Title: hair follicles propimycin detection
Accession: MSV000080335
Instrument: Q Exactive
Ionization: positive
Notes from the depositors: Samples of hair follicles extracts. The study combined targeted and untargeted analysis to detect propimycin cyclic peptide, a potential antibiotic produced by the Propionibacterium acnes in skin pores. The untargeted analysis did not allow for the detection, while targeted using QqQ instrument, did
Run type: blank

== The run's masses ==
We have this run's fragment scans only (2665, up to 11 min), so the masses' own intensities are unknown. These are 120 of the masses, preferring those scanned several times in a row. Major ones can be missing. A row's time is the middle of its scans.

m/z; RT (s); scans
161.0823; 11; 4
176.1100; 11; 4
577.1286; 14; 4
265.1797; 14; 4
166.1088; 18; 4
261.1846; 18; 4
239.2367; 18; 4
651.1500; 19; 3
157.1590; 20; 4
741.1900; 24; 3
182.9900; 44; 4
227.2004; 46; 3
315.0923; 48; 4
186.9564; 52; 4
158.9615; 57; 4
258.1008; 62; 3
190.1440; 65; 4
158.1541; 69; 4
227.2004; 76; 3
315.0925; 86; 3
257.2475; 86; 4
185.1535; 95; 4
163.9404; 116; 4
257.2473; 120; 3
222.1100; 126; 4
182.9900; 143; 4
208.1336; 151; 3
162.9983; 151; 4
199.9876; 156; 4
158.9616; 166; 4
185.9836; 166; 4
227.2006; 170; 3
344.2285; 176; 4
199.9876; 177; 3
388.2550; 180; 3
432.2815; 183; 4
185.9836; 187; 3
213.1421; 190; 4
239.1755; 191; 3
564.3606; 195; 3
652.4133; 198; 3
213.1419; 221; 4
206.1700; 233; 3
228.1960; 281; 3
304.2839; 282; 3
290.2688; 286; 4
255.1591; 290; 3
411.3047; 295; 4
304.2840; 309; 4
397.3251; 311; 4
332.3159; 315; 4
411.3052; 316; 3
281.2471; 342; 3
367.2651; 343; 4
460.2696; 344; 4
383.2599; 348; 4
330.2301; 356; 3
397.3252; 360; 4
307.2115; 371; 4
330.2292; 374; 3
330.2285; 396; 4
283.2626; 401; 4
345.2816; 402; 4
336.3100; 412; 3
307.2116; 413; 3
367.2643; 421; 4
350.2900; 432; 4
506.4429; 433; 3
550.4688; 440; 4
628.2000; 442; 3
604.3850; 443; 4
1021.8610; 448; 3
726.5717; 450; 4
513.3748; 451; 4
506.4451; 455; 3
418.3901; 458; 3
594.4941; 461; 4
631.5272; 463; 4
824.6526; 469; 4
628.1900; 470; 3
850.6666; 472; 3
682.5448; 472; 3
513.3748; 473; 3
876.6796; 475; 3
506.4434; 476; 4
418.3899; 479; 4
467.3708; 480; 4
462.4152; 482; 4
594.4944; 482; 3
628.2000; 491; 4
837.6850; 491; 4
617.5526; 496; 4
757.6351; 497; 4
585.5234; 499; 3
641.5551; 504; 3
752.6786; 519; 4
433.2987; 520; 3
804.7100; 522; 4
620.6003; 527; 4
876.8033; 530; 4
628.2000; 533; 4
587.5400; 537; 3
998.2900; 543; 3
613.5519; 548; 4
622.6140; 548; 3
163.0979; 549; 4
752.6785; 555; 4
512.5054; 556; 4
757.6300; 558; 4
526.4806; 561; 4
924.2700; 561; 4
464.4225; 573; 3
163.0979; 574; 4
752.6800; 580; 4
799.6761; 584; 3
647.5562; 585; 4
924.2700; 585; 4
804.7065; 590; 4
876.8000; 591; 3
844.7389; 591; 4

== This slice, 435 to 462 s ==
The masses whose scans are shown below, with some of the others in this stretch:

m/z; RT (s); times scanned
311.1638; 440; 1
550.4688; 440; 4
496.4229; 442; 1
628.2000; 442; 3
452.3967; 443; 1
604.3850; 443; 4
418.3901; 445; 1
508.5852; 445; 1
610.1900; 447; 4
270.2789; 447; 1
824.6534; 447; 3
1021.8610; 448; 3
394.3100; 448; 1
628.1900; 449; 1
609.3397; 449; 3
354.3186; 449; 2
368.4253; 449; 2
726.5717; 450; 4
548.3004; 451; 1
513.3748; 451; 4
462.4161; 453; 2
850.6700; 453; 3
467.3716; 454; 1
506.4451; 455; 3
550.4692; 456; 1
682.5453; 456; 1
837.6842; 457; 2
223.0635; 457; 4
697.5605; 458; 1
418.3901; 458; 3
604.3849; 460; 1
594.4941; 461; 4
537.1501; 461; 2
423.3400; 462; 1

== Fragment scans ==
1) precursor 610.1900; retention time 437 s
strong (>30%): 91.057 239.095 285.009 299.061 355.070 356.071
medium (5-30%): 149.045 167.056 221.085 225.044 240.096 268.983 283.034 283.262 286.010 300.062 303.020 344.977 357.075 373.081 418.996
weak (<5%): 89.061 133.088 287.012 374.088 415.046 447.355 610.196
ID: Reads as siloxane background ion.

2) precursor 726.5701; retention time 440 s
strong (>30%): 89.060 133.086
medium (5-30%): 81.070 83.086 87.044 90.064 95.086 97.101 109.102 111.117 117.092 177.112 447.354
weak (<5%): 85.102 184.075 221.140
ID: [M+NH4]+ of C38H76O11; a weak lead is CCCCCCCCC=CCCCCCCCCOCCOCCOCCOCCOCCOCCOCCOCCOCCOCCO or something close to it.
Peaks: m/z 117.092 C6H13O2+; m/z 111.117 C8H15+; m/z 109.102 C8H13+; m/z 97.101 C7H13+; m/z 95.086 C7H11+; m/z 87.044 C4H7O2+; m/z 85.102 C6H13+; m/z 83.086 C6H11+; m/z 81.070 C6H9+

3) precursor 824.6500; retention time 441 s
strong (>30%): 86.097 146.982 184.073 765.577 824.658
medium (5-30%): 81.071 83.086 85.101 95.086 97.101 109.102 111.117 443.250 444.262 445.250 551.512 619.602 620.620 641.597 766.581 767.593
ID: Tentatively the lipid PC O-40:4 (C48H90NO7P, [M+H]+). This ion alone may not settle the call.
Peaks: m/z 824.658 precursor; m/z 767.593 C45H84O7P+ (loss of C3H7N); m/z 765.577 C45H82O7P+ (loss of C3H9N); m/z 619.602 C41H79O3+; m/z 184.073 C5H15NO4P+; m/z 111.117 C8H15+; m/z 109.102 C8H13+; m/z 97.101 C7H13+; m/z 95.086 C7H11+; m/z 86.097 C5H12N+; m/z 85.101 C6H13+; m/z 83.086 C6H11+; m/z 81.071 C6H9+

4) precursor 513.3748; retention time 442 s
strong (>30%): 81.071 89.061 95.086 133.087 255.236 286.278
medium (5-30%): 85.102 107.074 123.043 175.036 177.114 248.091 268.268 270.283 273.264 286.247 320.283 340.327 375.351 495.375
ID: Small ions: 95.086 C7H11+, 89.061 C4H9O2+, 85.102 C6H13+, 81.071 C6H9+. Commonly read as 89.061 (polyethylene glycol unit), though other structures fit.

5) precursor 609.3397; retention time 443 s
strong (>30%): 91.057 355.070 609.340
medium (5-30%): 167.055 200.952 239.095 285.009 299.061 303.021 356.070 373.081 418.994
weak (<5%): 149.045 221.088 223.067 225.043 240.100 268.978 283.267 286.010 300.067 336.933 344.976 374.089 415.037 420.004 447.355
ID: The ion is C34H50NaO8+. This ion alone may not settle the call. Much of the strong signal is not assigned to this ion.

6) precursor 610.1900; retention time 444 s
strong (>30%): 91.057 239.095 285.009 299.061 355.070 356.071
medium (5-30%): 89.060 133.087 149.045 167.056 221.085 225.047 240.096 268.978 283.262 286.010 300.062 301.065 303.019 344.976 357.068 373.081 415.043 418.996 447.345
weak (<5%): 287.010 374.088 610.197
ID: Reads as siloxane background ion.

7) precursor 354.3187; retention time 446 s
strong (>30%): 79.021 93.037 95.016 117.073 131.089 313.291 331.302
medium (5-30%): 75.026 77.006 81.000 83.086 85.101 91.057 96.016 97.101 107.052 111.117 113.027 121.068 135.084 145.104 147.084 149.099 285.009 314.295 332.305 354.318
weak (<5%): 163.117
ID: Small ions: 111.117 C8H15+, 97.101 C7H13+, 85.101 C6H13+, 83.086 C6H11+.

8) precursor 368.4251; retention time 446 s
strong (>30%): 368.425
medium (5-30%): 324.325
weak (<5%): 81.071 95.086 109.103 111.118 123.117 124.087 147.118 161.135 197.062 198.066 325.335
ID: Best ion formula, uncertain: C25H54N+. The call may need more than this one scan.

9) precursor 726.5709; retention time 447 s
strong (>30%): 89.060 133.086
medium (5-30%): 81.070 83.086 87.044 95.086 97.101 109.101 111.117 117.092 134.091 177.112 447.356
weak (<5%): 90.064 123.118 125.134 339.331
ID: [M+NH4]+ of C38H76O11; a weak lead is CCCCCCCCC=CCCCCCCCCOCCOCCOCCOCCOCCOCCOCCOCCOCCOCCO or something close to it.
Peaks: m/z 125.134 C9H17+; m/z 123.118 C9H15+; m/z 117.092 C6H13O2+; m/z 111.117 C8H15+; m/z 109.101 C8H13+; m/z 97.101 C7H13+; m/z 95.086 C7H11+; m/z 87.044 C4H7O2+; m/z 83.086 C6H11+; m/z 81.070 C6H9+

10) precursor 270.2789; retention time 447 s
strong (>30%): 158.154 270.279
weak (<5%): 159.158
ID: C17H36NO+; most likely C17H35NO as [M+H]+. No structure assigned.
Ranked candidates for C17H35NO [M+H]+: 14% N-octylnonanamide, CCCCCCCCNC(=O)CCCCCCCC; 9% N-(2-ethylhexyl)-3,5,5-trimethylhexanamide, CCCCC(CC)CNC(=O)CC(C)CC(C)(C)C; 6% 7-methyl-N-octyloctanamide, CCCCCCCCNC(=O)CCCCCC(C)C; 71% something else
Peaks: m/z 270.279 precursor; m/z 158.154 C9H20NO+

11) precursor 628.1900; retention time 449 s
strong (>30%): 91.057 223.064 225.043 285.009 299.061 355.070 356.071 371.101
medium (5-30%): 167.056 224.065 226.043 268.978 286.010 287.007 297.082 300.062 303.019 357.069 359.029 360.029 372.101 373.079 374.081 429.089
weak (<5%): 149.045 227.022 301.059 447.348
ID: Reads as siloxane background ion.

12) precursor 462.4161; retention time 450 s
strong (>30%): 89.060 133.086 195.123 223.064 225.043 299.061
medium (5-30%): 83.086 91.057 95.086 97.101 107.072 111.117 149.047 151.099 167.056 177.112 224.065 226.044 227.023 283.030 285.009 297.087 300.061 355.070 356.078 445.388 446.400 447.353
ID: Losses from the precursor: NH3 to 445.388. Small ions: 111.117 C8H15+, 97.101 C7H13+, 95.086 C7H11+, 89.060 C4H9O2+, 83.086 C6H11+. Commonly read as 89.060 (polyethylene glycol unit), though other structures fit.

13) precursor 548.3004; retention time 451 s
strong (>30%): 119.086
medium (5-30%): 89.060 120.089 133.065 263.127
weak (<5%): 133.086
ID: Small ions: 89.060 C4H9O2+. Tentative formulas, best first: C25H46N3O8S+, score 0.11.

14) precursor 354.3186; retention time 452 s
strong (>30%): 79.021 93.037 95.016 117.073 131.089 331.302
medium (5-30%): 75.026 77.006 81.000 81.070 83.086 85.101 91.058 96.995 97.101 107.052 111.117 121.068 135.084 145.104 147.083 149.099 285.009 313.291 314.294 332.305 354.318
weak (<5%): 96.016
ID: Small ions: 111.117 C8H15+, 97.101 C7H13+, 85.101 C6H13+, 83.086 C6H11+.

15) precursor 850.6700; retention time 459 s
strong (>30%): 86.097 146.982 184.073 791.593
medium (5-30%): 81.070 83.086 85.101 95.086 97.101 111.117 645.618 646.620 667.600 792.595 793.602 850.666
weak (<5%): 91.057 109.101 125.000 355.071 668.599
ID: Tentatively the lipid PC O-42:5 (C50H92NO7P, [M+H]+).
Peaks: m/z 850.666 precursor; m/z 792.595 C46H83NO7P+ (loss of C4H10); m/z 791.593 C47H84O7P+ (loss of C3H9N); m/z 668.599 C44H78NO3+; m/z 645.618 C43H81O3+; m/z 184.073 C5H15NO4P+; m/z 125.000 C2H6O4P+; m/z 111.117 C8H15+; m/z 97.101 C7H13+; m/z 95.086 C7H11+; m/z 86.097 C5H12N+; m/z 85.101 C6H13+; m/z 83.086 C6H11+; m/z 81.070 C6H9+

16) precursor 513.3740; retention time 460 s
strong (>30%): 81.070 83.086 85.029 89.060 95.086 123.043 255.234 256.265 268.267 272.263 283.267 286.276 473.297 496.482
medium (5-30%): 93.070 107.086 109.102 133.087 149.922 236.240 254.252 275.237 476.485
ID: Small ions: 109.102 C8H13+, 107.086 C8H11+, 95.086 C7H11+, 93.070 C7H9+, 89.060 C4H9O2+, 85.029 C4H5O2+, 83.086 C6H11+, 81.070 C6H9+. Commonly read as 89.060 (polyethylene glycol unit), though other structures fit.

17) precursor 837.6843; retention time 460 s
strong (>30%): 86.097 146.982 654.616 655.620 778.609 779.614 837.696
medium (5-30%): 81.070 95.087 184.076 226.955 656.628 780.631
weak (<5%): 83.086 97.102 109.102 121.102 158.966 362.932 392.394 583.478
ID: Losses from the precursor: C3H9N to 778.609. Small ions: 95.087 C7H11+, 86.097 C5H12N+, 81.070 C6H9+. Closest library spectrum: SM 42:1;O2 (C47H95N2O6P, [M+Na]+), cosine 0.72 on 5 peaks; too weak to name it.

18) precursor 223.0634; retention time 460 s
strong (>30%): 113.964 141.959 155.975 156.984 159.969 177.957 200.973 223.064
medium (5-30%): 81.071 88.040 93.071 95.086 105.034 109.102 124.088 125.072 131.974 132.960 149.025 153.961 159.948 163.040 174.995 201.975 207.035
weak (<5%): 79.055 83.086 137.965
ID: Reads as inorganic or metal-containing ion.

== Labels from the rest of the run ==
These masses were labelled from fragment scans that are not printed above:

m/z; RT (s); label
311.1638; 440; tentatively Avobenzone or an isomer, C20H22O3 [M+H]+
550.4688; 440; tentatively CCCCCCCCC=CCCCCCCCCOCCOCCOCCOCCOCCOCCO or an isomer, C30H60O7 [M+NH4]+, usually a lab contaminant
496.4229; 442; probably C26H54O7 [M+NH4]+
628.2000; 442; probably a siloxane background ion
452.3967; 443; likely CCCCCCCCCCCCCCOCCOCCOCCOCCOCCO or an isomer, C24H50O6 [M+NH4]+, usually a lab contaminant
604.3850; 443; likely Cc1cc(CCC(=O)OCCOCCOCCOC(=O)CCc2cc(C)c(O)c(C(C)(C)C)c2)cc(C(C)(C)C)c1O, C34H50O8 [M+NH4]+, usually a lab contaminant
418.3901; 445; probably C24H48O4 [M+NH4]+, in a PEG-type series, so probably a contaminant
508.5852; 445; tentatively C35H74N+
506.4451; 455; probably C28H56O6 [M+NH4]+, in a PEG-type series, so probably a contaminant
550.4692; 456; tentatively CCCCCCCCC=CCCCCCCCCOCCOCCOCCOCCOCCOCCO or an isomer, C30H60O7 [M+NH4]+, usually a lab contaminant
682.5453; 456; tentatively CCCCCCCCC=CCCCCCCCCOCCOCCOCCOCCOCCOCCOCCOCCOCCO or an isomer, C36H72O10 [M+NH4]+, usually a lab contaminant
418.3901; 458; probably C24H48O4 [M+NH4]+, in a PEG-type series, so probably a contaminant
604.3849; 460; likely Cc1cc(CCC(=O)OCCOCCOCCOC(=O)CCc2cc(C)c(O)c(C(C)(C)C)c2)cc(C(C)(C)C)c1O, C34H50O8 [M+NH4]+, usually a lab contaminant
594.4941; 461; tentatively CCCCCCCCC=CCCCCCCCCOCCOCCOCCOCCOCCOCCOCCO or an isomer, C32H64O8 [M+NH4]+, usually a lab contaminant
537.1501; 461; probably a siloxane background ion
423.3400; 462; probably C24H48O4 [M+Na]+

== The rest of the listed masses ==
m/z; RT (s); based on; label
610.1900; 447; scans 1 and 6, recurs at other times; probably a siloxane background ion (perhaps background, or a peak's tail)
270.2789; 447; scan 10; probably C17H35NO [M+H]+
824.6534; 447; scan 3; tentatively PC O-40:4, C48H90NO7P [M+H]+
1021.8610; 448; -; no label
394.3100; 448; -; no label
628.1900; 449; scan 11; probably a siloxane background ion
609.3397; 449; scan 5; probably C34H50NaO8+ (the spectrum may be mixed)
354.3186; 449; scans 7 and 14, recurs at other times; no label (perhaps background, or a peak's tail)
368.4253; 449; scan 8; tentatively C25H54N+
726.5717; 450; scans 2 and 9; tentatively CCCCCCCCC=CCCCCCCCCOCCOCCOCCOCCOCCOCCOCCOCCOCCOCCO or an isomer, C38H76O11 [M+NH4]+, usually a lab contaminant
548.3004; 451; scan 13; no label
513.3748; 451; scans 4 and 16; no label
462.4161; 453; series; likely an ethoxylated polymer, one of a series with steps of C2H4O
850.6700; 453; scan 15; tentatively PC O-42:5, C50H92NO7P [M+H]+
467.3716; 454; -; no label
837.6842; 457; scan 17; no label
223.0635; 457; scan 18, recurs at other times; probably an inorganic or metal-containing ion (perhaps background, or a peak's tail)
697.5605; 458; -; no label